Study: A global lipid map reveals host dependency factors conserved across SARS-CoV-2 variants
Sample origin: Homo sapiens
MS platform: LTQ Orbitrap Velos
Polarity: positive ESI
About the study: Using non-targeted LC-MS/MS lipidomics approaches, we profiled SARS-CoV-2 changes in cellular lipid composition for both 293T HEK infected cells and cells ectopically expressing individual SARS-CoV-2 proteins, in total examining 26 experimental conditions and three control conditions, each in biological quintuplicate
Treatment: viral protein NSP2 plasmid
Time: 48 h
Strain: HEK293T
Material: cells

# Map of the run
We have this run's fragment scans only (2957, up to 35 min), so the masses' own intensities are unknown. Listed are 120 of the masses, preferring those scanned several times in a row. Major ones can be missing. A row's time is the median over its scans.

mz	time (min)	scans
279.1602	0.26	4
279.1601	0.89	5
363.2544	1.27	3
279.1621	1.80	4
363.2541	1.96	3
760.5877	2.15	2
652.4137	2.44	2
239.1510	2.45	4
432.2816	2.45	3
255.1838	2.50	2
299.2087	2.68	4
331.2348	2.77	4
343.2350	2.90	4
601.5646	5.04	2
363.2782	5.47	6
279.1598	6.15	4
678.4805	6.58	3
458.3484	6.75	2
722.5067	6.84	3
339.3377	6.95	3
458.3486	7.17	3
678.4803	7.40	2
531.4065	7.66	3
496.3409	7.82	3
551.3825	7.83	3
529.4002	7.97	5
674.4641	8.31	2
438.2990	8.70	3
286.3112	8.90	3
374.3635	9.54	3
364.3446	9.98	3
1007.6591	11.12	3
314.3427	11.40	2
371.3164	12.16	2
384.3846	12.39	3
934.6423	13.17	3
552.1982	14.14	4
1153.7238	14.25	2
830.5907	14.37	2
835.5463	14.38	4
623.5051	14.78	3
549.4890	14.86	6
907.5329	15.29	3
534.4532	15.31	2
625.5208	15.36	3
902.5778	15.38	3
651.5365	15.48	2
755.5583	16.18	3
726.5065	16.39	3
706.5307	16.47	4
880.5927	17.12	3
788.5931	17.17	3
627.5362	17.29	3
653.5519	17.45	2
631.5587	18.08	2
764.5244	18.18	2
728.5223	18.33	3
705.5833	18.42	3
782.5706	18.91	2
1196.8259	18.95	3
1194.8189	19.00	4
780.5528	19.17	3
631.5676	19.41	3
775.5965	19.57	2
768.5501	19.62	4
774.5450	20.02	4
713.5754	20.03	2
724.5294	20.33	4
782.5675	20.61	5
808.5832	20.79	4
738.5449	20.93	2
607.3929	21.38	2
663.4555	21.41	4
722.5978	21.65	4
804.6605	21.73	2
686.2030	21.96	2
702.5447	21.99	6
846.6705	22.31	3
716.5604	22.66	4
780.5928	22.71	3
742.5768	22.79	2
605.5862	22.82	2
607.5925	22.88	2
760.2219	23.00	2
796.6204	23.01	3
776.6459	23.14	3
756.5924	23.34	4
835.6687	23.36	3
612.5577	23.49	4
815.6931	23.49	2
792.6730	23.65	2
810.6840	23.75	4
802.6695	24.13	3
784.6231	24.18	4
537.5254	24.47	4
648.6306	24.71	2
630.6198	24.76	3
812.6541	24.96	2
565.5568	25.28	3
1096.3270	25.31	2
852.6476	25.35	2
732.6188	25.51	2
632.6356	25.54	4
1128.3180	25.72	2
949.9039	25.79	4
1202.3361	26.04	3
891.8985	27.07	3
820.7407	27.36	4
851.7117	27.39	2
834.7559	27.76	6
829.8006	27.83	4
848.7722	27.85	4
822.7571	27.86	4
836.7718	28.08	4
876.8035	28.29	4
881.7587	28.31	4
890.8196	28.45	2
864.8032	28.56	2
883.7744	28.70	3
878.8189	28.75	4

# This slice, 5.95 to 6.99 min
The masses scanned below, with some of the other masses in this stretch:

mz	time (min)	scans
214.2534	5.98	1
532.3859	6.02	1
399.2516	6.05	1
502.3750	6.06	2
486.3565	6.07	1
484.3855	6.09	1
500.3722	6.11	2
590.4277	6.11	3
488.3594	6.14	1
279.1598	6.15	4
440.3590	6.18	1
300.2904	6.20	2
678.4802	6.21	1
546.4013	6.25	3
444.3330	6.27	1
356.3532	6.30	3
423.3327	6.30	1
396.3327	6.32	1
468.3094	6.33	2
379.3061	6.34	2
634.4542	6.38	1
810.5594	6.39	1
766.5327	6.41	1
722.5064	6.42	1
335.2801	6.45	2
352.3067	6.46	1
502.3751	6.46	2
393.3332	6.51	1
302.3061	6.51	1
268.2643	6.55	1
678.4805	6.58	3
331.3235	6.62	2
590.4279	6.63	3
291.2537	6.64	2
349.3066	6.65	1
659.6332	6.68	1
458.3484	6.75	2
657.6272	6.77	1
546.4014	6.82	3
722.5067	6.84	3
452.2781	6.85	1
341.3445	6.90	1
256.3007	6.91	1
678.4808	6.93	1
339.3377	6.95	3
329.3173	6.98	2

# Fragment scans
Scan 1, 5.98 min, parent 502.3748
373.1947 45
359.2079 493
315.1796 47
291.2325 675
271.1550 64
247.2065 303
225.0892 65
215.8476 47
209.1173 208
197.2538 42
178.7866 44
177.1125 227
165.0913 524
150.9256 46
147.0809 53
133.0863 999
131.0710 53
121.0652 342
Tentatively CCCCCCCCCc1ccc(OCCOCCOCCOCCOCCOCCO)cc1 or a related isomer (C27H48O7, [M+NH4]+). Confidence 0.51. Class: Benzene and substituted derivatives.
Structure candidates for C27H48O7 [M+NH4]+, most likely first: CCCCCCCCCc1ccc(OCCOCCOCCOCCOCCOCCO)cc1 0.37; CCCCCCC(C)(C)c1ccc(OCCOCCOCCOCCOCCOCCO)cc1 0.29; CCC(C)CCC(CC)c1ccc(OCCOCCOCCOCCOCCOCCO)cc1 0.04; none of these 0.30
Assigned peaks: 121.0652 C8H9O+; 131.0710 C6H11O3+; 147.0809 C10H11O+; 165.0913 C10H13O2+; 209.1173 C12H17O3+; 247.2065 C17H27O+; 271.1550 C14H23O5+; 359.2079 C18H31O7+ loss of C9H21N

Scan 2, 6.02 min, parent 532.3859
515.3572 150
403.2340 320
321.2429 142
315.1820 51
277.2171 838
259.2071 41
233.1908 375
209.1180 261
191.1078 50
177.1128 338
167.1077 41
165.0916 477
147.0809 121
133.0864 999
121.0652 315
The ion is C28H54NO8+. Confidence 1.00. Class: Benzene and substituted derivatives.
Assigned peaks: 121.0652 C8H9O+; 147.0809 C10H11O+; 165.0916 C10H13O2+; 167.1077 C10H15O2+; 191.1078 C12H15O2+; 209.1180 C12H17O3+; 233.1908 C16H25O+; 259.2071 C18H27O+; 277.2171 C18H29O2+; 315.1820 C16H27O6+; 403.2340 C20H35O8+ loss of C8H19N

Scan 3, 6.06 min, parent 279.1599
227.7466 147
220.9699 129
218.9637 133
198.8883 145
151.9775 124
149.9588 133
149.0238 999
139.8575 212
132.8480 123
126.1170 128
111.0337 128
C16H23O4+; most likely C16H22O4 as [M+H]+. No structure assigned.

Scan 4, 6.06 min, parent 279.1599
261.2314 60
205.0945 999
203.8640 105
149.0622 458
The ion is C16H23O4+. This scan alone may not settle the call. Some main peaks are unassigned, so the spectrum may be mixed.

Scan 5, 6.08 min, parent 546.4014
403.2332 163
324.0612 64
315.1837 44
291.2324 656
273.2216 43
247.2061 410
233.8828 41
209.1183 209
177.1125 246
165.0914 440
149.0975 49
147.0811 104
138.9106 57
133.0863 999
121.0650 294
Tentatively CCCCCCCCCc1ccc(OCCOCCOCCOCCOCCOCCOCCO)cc1 or a related isomer (C29H52O8, [M+NH4]+). Confidence 0.51.
Structure candidates for C29H52O8 [M+NH4]+, most likely first: CCCCCCCCCc1ccc(OCCOCCOCCOCCOCCOCCOCCO)cc1 0.21; CCCCCCC(C)(C)c1ccc(OCCOCCOCCOCCOCCOCCOCCO)cc1 0.17; none of these 0.62
Assigned peaks: 121.0650 C8H9O+; 147.0811 C10H11O+; 149.0975 C10H13O+; 165.0914 C10H13O2+; 209.1183 C12H17O3+; 247.2061 C17H27O+; 273.2216 C19H29O+; 291.2324 C19H31O2+; 403.2332 C20H35O8+ loss of C9H21N

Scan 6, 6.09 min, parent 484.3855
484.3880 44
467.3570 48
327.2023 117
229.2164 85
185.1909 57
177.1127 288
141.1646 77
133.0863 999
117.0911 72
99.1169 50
Tentatively CCCCCCCCCCOCCOCCOCCOCCOCCOCCOCCO or a related isomer (C24H50O8, [M+NH4]+). Confidence 0.56. Class: Organooxygen compounds.
Assigned peaks: 99.1169 C7H15+; 117.0911 C6H13O2+; 133.0863 C6H13O3+; 141.1646 C10H21+; 177.1127 C8H17O4+; 185.1909 C12H25O+; 229.2164 C14H29O2+; 327.2023 C14H31O8+ loss of C10H23N; 484.3880 C24H54NO8+ (precursor)

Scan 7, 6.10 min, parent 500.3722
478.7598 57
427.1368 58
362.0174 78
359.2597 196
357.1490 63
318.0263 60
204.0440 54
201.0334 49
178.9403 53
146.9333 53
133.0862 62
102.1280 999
Small ions: 133.0862 C6H13O3+, 102.1280 C6H16N+.

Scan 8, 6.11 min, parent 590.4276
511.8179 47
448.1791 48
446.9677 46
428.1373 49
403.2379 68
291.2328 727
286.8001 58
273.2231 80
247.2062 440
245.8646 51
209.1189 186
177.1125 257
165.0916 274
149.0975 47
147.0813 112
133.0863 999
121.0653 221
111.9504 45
Tentatively CCCCCCCCCc1ccc(OCCOCCOCCOCCOCCOCCOCCOCCO)cc1 or a related isomer (C31H56O9, [M+NH4]+). Confidence 0.52.
Structure candidates for C31H56O9 [M+NH4]+, most likely first: CCCCCCCCCc1ccc(OCCOCCOCCOCCOCCOCCOCCOCCO)cc1 0.29; CCC(C)CCC(CC)c1ccc(OCCOCCOCCOCCOCCOCCOCCOCCO)cc1 0.04; CCCCCCC(C)(C)c1ccc(OCCOCCOCCOCCOCCOCCOCCOCCO)cc1 0.04; CCCCC(CCCC)c1ccc(OCCOCCOCCOCCOCCOCCOCCOCCO)cc1 0.03; none of these 0.60
Assigned peaks: 121.0653 C8H9O+; 147.0813 C10H11O+; 149.0975 C10H13O+; 165.0916 C10H13O2+; 247.2062 C17H27O+; 291.2328 C19H31O2+

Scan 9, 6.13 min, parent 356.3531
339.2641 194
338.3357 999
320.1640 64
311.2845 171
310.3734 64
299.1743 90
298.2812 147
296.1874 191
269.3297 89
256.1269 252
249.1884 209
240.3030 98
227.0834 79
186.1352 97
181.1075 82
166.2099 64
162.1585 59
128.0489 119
Tentative composition C22H46NO2+. Some main peaks are unassigned, so the spectrum may be mixed.

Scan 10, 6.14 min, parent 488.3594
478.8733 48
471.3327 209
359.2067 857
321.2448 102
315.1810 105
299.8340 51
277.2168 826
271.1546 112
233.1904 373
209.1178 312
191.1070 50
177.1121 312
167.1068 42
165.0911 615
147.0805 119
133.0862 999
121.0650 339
Likely CC(C)(C)CC(C)(C)c1ccc(OCCOCCOCCOCCOCCOCCO)cc1 (C26H46O7, [M+NH4]+). Confidence 0.73. Class: Benzene and substituted derivatives.
Structure candidates for C26H46O7 [M+NH4]+, most likely first: CC(C)(C)CC(C)(C)c1ccc(OCCOCCOCCOCCOCCOCCO)cc1 0.73; none of these 0.27
Assigned peaks: 121.0650 C8H9O+; 147.0805 C10H11O+; 165.0911 C10H13O2+; 167.1068 C10H15O2+; 191.1070 C12H15O2+; 209.1178 C12H17O3+; 233.1904 C16H25O+ from *CCOc1ccc(C(C)(C)CC(C)(C)C)cc1; 271.1546 C14H23O5+; 315.1810 C16H27O6+ loss of C10H23NO; 359.2067 C18H31O7+ from *c1ccc(OCCOCCOCCOCCOCCOCCO)cc1; 471.3327 C26H47O7+ loss of NH3

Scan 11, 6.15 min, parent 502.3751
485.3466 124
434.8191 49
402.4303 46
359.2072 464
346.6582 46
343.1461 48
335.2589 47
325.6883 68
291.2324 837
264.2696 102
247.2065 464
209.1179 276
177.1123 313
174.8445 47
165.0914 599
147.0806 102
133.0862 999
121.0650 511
Tentatively CCCCCCCCCc1ccc(OCCOCCOCCOCCOCCOCCO)cc1 or a related isomer (C27H48O7, [M+NH4]+). Confidence 0.51. Class: Benzene and substituted derivatives.
Structure candidates for C27H48O7 [M+NH4]+, most likely first: CCCCCCCCCc1ccc(OCCOCCOCCOCCOCCOCCO)cc1 0.37; CCCCCCC(C)(C)c1ccc(OCCOCCOCCOCCOCCOCCO)cc1 0.29; CCC(C)CCC(CC)c1ccc(OCCOCCOCCOCCOCCOCCO)cc1 0.04; none of these 0.30
Assigned peaks: 121.0650 C8H9O+; 147.0806 C10H11O+; 165.0914 C10H13O2+; 209.1179 C12H17O3+; 247.2065 C17H27O+; 264.2696 C18H34N+; 359.2072 C18H31O7+ loss of C9H21N

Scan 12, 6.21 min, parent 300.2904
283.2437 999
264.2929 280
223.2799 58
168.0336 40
The ion is C18H38NO2+. Some main peaks are unassigned, so the spectrum may be mixed.

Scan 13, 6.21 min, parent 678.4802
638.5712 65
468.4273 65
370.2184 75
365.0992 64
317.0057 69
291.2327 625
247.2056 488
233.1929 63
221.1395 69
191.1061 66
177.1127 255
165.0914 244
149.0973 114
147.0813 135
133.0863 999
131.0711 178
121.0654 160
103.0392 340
C35H68NO11+; most likely C35H64O11 as [M+NH4]+. No structure assigned. Confidence 0.80.
Structure candidates for C35H64O11 [M+NH4]+, most likely first: CCCCCCCCCc1ccc(OCCOCCOCCOCCOCCOCCOCCOCCOCCOCCO)cc1 0.44; none of these 0.56
Assigned peaks: 103.0392 C4H7O3+; 121.0654 C8H9O+; 131.0711 C6H11O3+; 133.0863 C6H13O3+; 147.0813 C10H11O+; 149.0973 C10H13O+; 165.0914 C10H13O2+; 177.1127 C8H17O4+; 221.1395 C10H21O5+; 247.2056 C17H27O+; 291.2327 C19H31O2+; 370.2184 C26H28NO+

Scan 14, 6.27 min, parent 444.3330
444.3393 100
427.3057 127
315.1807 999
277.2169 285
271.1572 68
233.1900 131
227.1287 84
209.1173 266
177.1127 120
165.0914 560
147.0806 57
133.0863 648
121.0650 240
Likely CC(C)(C)CC(C)(C)c1ccc(OCCOCCOCCOCCOCCO)cc1 (C24H42O6, [M+NH4]+). Confidence 0.71. Class: Benzene and substituted derivatives.
Structure candidates for C24H42O6 [M+NH4]+, most likely first: CC(C)(C)CC(C)(C)c1ccc(OCCOCCOCCOCCOCCO)cc1 0.71; CCCCCC(C)(C)c1ccc(OCCOCCOCCOCCOCCO)cc1 0.04; none of these 0.25
Assigned peaks: 121.0650 C8H9O+; 147.0806 C10H11O+; 165.0914 C10H13O2+; 209.1173 C12H17O3+; 227.1287 C12H19O4+; 233.1900 C16H25O+ from *CCOc1ccc(C(C)(C)CC(C)(C)C)cc1; 315.1807 C16H27O6+ from *c1ccc(OCCOCCOCCOCCOCCO)cc1; 427.3057 C24H43O6+ loss of NH3

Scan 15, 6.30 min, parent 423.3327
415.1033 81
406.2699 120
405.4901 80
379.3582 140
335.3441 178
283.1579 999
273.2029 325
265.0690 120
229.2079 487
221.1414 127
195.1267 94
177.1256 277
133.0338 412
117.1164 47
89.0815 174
Tentative composition C22H47O7+. This scan alone may not settle the call. Some main peaks are unassigned, so the spectrum may be mixed.

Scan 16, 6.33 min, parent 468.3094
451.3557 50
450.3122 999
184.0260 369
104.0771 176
Tentative composition C22H47NO7P+. This scan alone may not settle the call. Some main peaks are unassigned, so the spectrum may be mixed.

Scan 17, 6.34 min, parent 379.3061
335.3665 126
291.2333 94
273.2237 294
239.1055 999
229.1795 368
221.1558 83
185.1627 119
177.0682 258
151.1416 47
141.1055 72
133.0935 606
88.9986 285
The ion is C20H43O6+. This scan alone may not settle the call. Some main peaks are unassigned, so the spectrum may be mixed.

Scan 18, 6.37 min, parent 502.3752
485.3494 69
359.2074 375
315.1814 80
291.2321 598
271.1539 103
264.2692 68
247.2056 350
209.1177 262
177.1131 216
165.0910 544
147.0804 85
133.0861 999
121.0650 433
Tentatively CCCCCCCCCc1ccc(OCCOCCOCCOCCOCCOCCO)cc1 or a related isomer (C27H48O7, [M+NH4]+). Confidence 0.51. Class: Benzene and substituted derivatives.
Structure candidates for C27H48O7 [M+NH4]+, most likely first: CCCCCCCCCc1ccc(OCCOCCOCCOCCOCCOCCO)cc1 0.37; CCCCCCC(C)(C)c1ccc(OCCOCCOCCOCCOCCOCCO)cc1 0.29; CCC(C)CCC(CC)c1ccc(OCCOCCOCCOCCOCCOCCO)cc1 0.04; none of these 0.30
Assigned peaks: 121.0650 C8H9O+; 147.0804 C10H11O+; 165.0910 C10H13O2+; 209.1177 C12H17O3+; 247.2056 C17H27O+; 264.2692 C18H34N+; 271.1539 C14H23O5+; 315.1814 C16H27O6+ loss of C11H25NO; 359.2074 C18H31O7+ loss of C9H21N; 485.3494 C27H49O7+ loss of NH3

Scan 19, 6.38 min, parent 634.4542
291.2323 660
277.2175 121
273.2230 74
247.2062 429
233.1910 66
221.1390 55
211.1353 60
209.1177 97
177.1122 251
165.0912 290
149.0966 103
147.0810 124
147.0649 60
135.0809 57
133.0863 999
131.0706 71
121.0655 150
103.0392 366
Likely Nonoxynol-9, CCCCCCCCCc1ccc(OCCOCCOCCOCCOCCOCCOCCOCCOCCO)cc1 or a close isomer (C33H60O10, [M+NH4]+). Confidence 0.89.
Structure candidates for C33H60O10 [M+NH4]+, most likely first: Nonoxynol-9, CCCCCCCCCc1ccc(OCCOCCOCCOCCOCCOCCOCCOCCOCCO)cc1 0.48; CCC(C)CCC(CC)c1ccc(OCCOCCOCCOCCOCCOCCOCCOCCOCCO)cc1 0.05; CCCCCCC(C)(C)c1ccc(OCCOCCOCCOCCOCCOCCOCCOCCOCCO)cc1 0.03; none of these 0.44
Assigned peaks: 103.0392 C4H7O3+; 121.0655 C8H9O+; 131.0706 C6H11O3+; 133.0863 C6H13O3+; 135.0809 C9H11O+; 147.0649 C6H11O4+; 147.0810 C10H11O+; 149.0966 C10H13O+; 165.0912 C10H13O2+; 177.1122 C8H17O4+; 209.1177 C12H17O3+; 221.1390 C10H21O5+; 233.1910 C16H25O+; 247.2062 C17H27O+; 273.2230 C19H29O+; 277.2175 C18H29O2+; 291.2323 C19H31O2+

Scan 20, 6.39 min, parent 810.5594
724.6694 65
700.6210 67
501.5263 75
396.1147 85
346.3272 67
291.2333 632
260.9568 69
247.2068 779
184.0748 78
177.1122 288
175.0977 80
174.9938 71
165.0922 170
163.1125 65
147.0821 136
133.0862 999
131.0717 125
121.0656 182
Tentatively CCCCCCCCCc1ccc(OCCOCCOCCOCCOCCOCCOCCOCCOCCOCCOCCOCCOCCO)cc1 or a related isomer (C41H76O14, [M+NH4]+). Confidence 0.52. Class: Phenol ethers.
Structure candidates for C41H76O14 [M+NH4]+, most likely first: CCCCCCCCCc1ccc(OCCOCCOCCOCCOCCOCCOCCOCCOCCOCCOCCOCCOCCO)cc1 0.38; CCC(C)CCC(CC)c1ccc(OCCOCCOCCOCCOCCOCCOCCOCCOCCOCCOCCOCCOCCO)cc1 0.06; CCCCCCC(C)(C)c1ccc(OCCOCCOCCOCCOCCOCCOCCOCCOCCOCCOCCOCCOCCO)cc1 0.05; CCCCCC(C)(CC)c1ccc(OCCOCCOCCOCCOCCOCCOCCOCCOCCOCCOCCOCCOCCO)cc1 0.04; none of these 0.47
Assigned peaks: 121.0656 C8H9O+; 133.0862 C6H13O3+; 163.1125 C11H15O+; 165.0922 C10H13O2+; 175.0977 C8H15O4+; 177.1122 C8H17O4+; 247.2068 C17H27O+; 291.2333 C19H31O2+; 396.1147 C14H22NO12+

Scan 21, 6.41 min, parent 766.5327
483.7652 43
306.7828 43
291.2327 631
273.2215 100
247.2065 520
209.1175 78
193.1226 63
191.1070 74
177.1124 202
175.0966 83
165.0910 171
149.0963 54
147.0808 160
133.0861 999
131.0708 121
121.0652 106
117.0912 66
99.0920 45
Tentatively CCCCCCCCCc1ccc(OCCOCCOCCOCCOCCOCCOCCOCCOCCOCCOCCOCCO)cc1 or a related isomer (C39H72O13, [M+NH4]+). Confidence 0.52. Class: Phenol ethers.
Structure candidates for C39H72O13 [M+NH4]+, most likely first: CCCCCCCCCc1ccc(OCCOCCOCCOCCOCCOCCOCCOCCOCCOCCOCCOCCO)cc1 0.36; CCC(C)CCC(CC)c1ccc(OCCOCCOCCOCCOCCOCCOCCOCCOCCOCCOCCOCCO)cc1 0.04; CCCCCCC(C)(C)c1ccc(OCCOCCOCCOCCOCCOCCOCCOCCOCCOCCOCCOCCO)cc1 0.03; none of these 0.57
Assigned peaks: 117.0912 C6H13O2+; 121.0652 C8H9O+; 131.0708 C6H11O3+; 133.0861 C6H13O3+; 147.0808 C10H11O+; 149.0963 C10H13O+; 165.0910 C10H13O2+; 175.0966 C8H15O4+; 177.1124 C8H17O4+; 191.1070 C12H15O2+; 193.1226 C12H17O2+; 209.1175 C12H17O3+; 247.2065 C17H27O+; 273.2215 C19H29O+; 291.2327 C19H31O2+

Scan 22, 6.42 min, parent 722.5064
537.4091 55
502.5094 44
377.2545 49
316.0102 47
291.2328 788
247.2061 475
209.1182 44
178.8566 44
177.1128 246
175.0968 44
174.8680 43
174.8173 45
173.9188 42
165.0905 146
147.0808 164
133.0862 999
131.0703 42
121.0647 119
Tentatively CCCCCCCCCc1ccc(OCCOCCOCCOCCOCCOCCOCCOCCOCCOCCOCCO)cc1 or a related isomer (C37H68O12, [M+NH4]+). Confidence 0.52. Class: Phenol ethers.
Structure candidates for C37H68O12 [M+NH4]+, most likely first: CCCCCCCCCc1ccc(OCCOCCOCCOCCOCCOCCOCCOCCOCCOCCOCCO)cc1 0.39; CCCCCCC(C)(C)c1ccc(OCCOCCOCCOCCOCCOCCOCCOCCOCCOCCOCCO)cc1 0.05; CCC(C)CCC(CC)c1ccc(OCCOCCOCCOCCOCCOCCOCCOCCOCCOCCOCCO)cc1 0.05; CCCCCC(C)(CC)c1ccc(OCCOCCOCCOCCOCCOCCOCCOCCOCCOCCOCCO)cc1 0.04; none of these 0.47
Assigned peaks: 121.0647 C8H9O+; 131.0703 C6H11O3+; 133.0862 C6H13O3+; 147.0808 C10H11O+; 165.0905 C10H13O2+; 175.0968 C8H15O4+; 177.1128 C8H17O4+; 209.1182 C12H17O3+; 247.2061 C17H27O+; 291.2328 C19H31O2+; 377.2545 C19H37O7+

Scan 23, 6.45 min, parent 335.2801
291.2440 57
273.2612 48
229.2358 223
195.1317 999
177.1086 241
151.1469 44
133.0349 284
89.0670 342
The ion is C18H39O5+. This scan alone may not settle the call. Some main peaks are unassigned, so the spectrum may be mixed.

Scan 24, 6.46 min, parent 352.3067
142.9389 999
Tentative composition C18H42NO5+. Another ion of the same compound would help confirm this. Some main peaks are unassigned, so the spectrum may be mixed.

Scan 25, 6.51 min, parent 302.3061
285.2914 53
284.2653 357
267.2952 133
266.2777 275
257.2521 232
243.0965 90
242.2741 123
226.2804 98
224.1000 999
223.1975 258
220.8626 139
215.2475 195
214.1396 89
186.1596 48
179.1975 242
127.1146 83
Tentative composition C18H40NO2+. Some main peaks are unassigned, so the spectrum may be mixed.

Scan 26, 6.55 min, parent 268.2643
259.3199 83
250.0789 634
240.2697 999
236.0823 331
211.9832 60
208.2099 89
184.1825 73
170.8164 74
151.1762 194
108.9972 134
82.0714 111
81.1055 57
Tentative composition C17H34NO+. Some main peaks are unassigned, so the spectrum may be mixed.

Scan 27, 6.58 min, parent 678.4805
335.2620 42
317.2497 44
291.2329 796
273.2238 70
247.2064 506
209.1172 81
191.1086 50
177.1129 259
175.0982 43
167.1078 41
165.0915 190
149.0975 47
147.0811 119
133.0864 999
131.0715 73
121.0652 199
Tentatively CCCCCCCCCc1ccc(OCCOCCOCCOCCOCCOCCOCCOCCOCCOCCO)cc1 or a related isomer (C35H64O11, [M+NH4]+). Confidence 0.53. Class: Phenol ethers.
Structure candidates for C35H64O11 [M+NH4]+, most likely first: CCCCCCCCCc1ccc(OCCOCCOCCOCCOCCOCCOCCOCCOCCOCCO)cc1 0.34; CC(C)CC(C)CC(C)c1ccc(OCCOCCOCCOCCOCCOCCOCCOCCOCCOCCO)cc1 0.06; CCC(C)CCC(CC)c1ccc(OCCOCCOCCOCCOCCOCCOCCOCCOCCOCCO)cc1 0.06; CCCCCCC(C)(C)c1ccc(OCCOCCOCCOCCOCCOCCOCCOCCOCCOCCO)cc1 0.04; CC(C)CCCCCCc1ccc(OCCOCCOCCOCCOCCOCCOCCOCCOCCOCCO)cc1 0.03; none of these 0.47
Assigned peaks: 121.0652 C8H9O+; 131.0715 C6H11O3+; 133.0864 C6H13O3+; 147.0811 C10H11O+; 149.0975 C10H13O+; 165.0915 C10H13O2+; 167.1078 C10H15O2+; 177.1129 C8H17O4+; 209.1172 C12H17O3+; 247.2064 C17H27O+; 291.2329 C19H31O2+

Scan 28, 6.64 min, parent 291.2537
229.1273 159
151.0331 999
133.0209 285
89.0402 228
Tentative composition C16H35O4+. This scan alone may not settle the call. Some main peaks are unassigned, so the spectrum may be mixed.

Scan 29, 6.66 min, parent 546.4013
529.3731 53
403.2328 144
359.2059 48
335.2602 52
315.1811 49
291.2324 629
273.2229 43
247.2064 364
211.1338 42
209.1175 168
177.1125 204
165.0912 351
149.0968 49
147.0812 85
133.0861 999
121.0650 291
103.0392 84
Tentatively CCCCCCCCCc1ccc(OCCOCCOCCOCCOCCOCCOCCO)cc1 or a related isomer (C29H52O8, [M+NH4]+). Confidence 0.51.
Structure candidates for C29H52O8 [M+NH4]+, most likely first: CCCCCCCCCc1ccc(OCCOCCOCCOCCOCCOCCOCCO)cc1 0.21; CCCCCCC(C)(C)c1ccc(OCCOCCOCCOCCOCCOCCOCCO)cc1 0.17; none of these 0.62
Assigned peaks: 103.0392 C4H7O3+; 121.0650 C8H9O+; 147.0812 C10H11O+; 149.0968 C10H13O+; 165.0912 C10H13O2+; 209.1175 C12H17O3+; 211.1338 C12H19O3+; 247.2064 C17H27O+; 273.2229 C19H29O+; 291.2324 C19H31O2+; 315.1811 C16H27O6+; 403.2328 C20H35O8+ loss of C9H21N

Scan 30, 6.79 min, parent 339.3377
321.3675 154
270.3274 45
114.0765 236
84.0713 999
The ion is C21H43N2O+. This scan alone may not settle the call. Some main peaks are unassigned, so the spectrum may be mixed.

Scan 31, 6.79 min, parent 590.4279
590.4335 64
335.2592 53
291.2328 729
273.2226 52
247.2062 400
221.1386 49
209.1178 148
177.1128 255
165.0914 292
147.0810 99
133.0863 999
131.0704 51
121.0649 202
Tentatively CCCCCCCCCc1ccc(OCCOCCOCCOCCOCCOCCOCCOCCO)cc1 or a related isomer (C31H56O9, [M+NH4]+). Confidence 0.52.
Structure candidates for C31H56O9 [M+NH4]+, most likely first: CCCCCCCCCc1ccc(OCCOCCOCCOCCOCCOCCOCCOCCO)cc1 0.32; CCCCCCC(C)(C)c1ccc(OCCOCCOCCOCCOCCOCCOCCOCCO)cc1 0.06; CCC(C)CCC(CC)c1ccc(OCCOCCOCCOCCOCCOCCOCCOCCO)cc1 0.04; CCCCC(CCCC)c1ccc(OCCOCCOCCOCCOCCOCCOCCOCCO)cc1 0.04; CCCCCC(C)(CC)c1ccc(OCCOCCOCCOCCOCCOCCOCCOCCO)cc1 0.03; none of these 0.51
Assigned peaks: 121.0649 C8H9O+; 131.0704 C6H11O3+; 147.0810 C10H11O+; 165.0914 C10H13O2+; 209.1178 C12H17O3+; 247.2062 C17H27O+; 273.2226 C19H29O+; 291.2328 C19H31O2+; 590.4335 C31H60NO9+ (precursor)

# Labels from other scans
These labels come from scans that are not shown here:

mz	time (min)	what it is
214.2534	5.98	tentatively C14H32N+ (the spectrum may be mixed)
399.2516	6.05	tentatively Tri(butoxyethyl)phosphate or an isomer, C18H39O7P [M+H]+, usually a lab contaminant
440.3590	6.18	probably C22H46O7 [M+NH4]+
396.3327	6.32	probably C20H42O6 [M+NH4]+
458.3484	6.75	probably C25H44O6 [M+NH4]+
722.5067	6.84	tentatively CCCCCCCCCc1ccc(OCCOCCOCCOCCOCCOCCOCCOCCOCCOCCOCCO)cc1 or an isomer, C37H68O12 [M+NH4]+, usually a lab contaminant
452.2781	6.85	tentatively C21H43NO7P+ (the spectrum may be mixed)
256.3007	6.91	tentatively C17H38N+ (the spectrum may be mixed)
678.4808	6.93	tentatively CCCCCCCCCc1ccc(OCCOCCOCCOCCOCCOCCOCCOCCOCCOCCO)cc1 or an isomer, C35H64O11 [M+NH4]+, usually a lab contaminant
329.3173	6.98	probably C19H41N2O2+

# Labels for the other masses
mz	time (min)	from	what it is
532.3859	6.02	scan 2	C28H54NO8+, in a PEG-type series, so probably a contaminant
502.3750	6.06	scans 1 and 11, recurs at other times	tentatively CCCCCCCCCc1ccc(OCCOCCOCCOCCOCCOCCO)cc1 or an isomer, C27H48O7 [M+NH4]+, usually a lab contaminant (perhaps background, or a peak's tail)
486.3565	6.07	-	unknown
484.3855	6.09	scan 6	tentatively CCCCCCCCCCOCCOCCOCCOCCOCCOCCOCCO or an isomer, C24H50O8 [M+NH4]+, usually a lab contaminant
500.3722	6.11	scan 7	unknown
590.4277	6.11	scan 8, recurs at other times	tentatively CCCCCCCCCc1ccc(OCCOCCOCCOCCOCCOCCOCCOCCO)cc1 or an isomer, C31H56O9 [M+NH4]+, usually a lab contaminant (perhaps background, or a peak's tail)
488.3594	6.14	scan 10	likely CC(C)(C)CC(C)(C)c1ccc(OCCOCCOCCOCCOCCOCCO)cc1, C26H46O7 [M+NH4]+, usually a lab contaminant
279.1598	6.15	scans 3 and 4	probably C16H22O4 [M+H]+
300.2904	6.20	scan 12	probably C18H38NO2+ (the spectrum may be mixed)
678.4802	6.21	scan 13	probably C35H64O11 [M+NH4]+
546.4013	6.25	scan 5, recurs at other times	tentatively CCCCCCCCCc1ccc(OCCOCCOCCOCCOCCOCCOCCO)cc1 or an isomer, C29H52O8 [M+NH4]+, usually a lab contaminant (perhaps background, or a peak's tail)
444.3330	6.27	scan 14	likely CC(C)(C)CC(C)(C)c1ccc(OCCOCCOCCOCCOCCO)cc1, C24H42O6 [M+NH4]+, usually a lab contaminant
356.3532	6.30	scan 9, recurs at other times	tentatively C22H46NO2+ (the spectrum may be mixed) (perhaps background, or a peak's tail)
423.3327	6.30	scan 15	tentatively C22H47O7+ (the spectrum may be mixed)
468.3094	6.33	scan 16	tentatively C22H47NO7P+ (the spectrum may be mixed)
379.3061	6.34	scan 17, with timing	probably [M+H]+ of the molecule that gives 396.3327 (C20H42O6)
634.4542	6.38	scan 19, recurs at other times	likely Nonoxynol-9 or an isomer, C33H60O10 [M+NH4]+, usually a lab contaminant (perhaps background, or a peak's tail)
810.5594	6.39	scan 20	tentatively CCCCCCCCCc1ccc(OCCOCCOCCOCCOCCOCCOCCOCCOCCOCCOCCOCCOCCO)cc1 or an isomer, C41H76O14 [M+NH4]+, usually a lab contaminant
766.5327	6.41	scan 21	tentatively CCCCCCCCCc1ccc(OCCOCCOCCOCCOCCOCCOCCOCCOCCOCCOCCOCCO)cc1 or an isomer, C39H72O13 [M+NH4]+, usually a lab contaminant
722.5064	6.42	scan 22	tentatively CCCCCCCCCc1ccc(OCCOCCOCCOCCOCCOCCOCCOCCOCCOCCOCCO)cc1 or an isomer, C37H68O12 [M+NH4]+, usually a lab contaminant
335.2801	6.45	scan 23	probably C18H39O5+ (the spectrum may be mixed)
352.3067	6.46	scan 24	tentatively C18H42NO5+ (the spectrum may be mixed)
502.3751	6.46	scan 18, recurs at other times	tentatively CCCCCCCCCc1ccc(OCCOCCOCCOCCOCCOCCO)cc1 or an isomer, C27H48O7 [M+NH4]+, usually a lab contaminant (perhaps background, or a peak's tail)
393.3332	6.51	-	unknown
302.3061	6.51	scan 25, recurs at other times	tentatively C18H40NO2+ (the spectrum may be mixed) (perhaps background, or a peak's tail)
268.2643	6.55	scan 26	tentatively C17H34NO+ (the spectrum may be mixed)
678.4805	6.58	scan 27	tentatively CCCCCCCCCc1ccc(OCCOCCOCCOCCOCCOCCOCCOCCOCCOCCO)cc1 or an isomer, C35H64O11 [M+NH4]+, usually a lab contaminant
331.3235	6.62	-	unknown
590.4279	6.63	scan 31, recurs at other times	tentatively CCCCCCCCCc1ccc(OCCOCCOCCOCCOCCOCCOCCOCCO)cc1 or an isomer, C31H56O9 [M+NH4]+, usually a lab contaminant (perhaps background, or a peak's tail)
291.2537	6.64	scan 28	tentatively C16H35O4+ (the spectrum may be mixed)
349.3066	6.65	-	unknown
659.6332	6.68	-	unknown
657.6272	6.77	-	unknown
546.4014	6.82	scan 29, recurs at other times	tentatively CCCCCCCCCc1ccc(OCCOCCOCCOCCOCCOCCOCCO)cc1 or an isomer, C29H52O8 [M+NH4]+, usually a lab contaminant (perhaps background, or a peak's tail)
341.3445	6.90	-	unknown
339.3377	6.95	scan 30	probably C21H43N2O+ (the spectrum may be mixed)

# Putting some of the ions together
- At 6.32 min, 2 masses probably come from one molecule, C20H42O6: 396.3327 [M+NH4]+ and 379.3061 [M+H]+.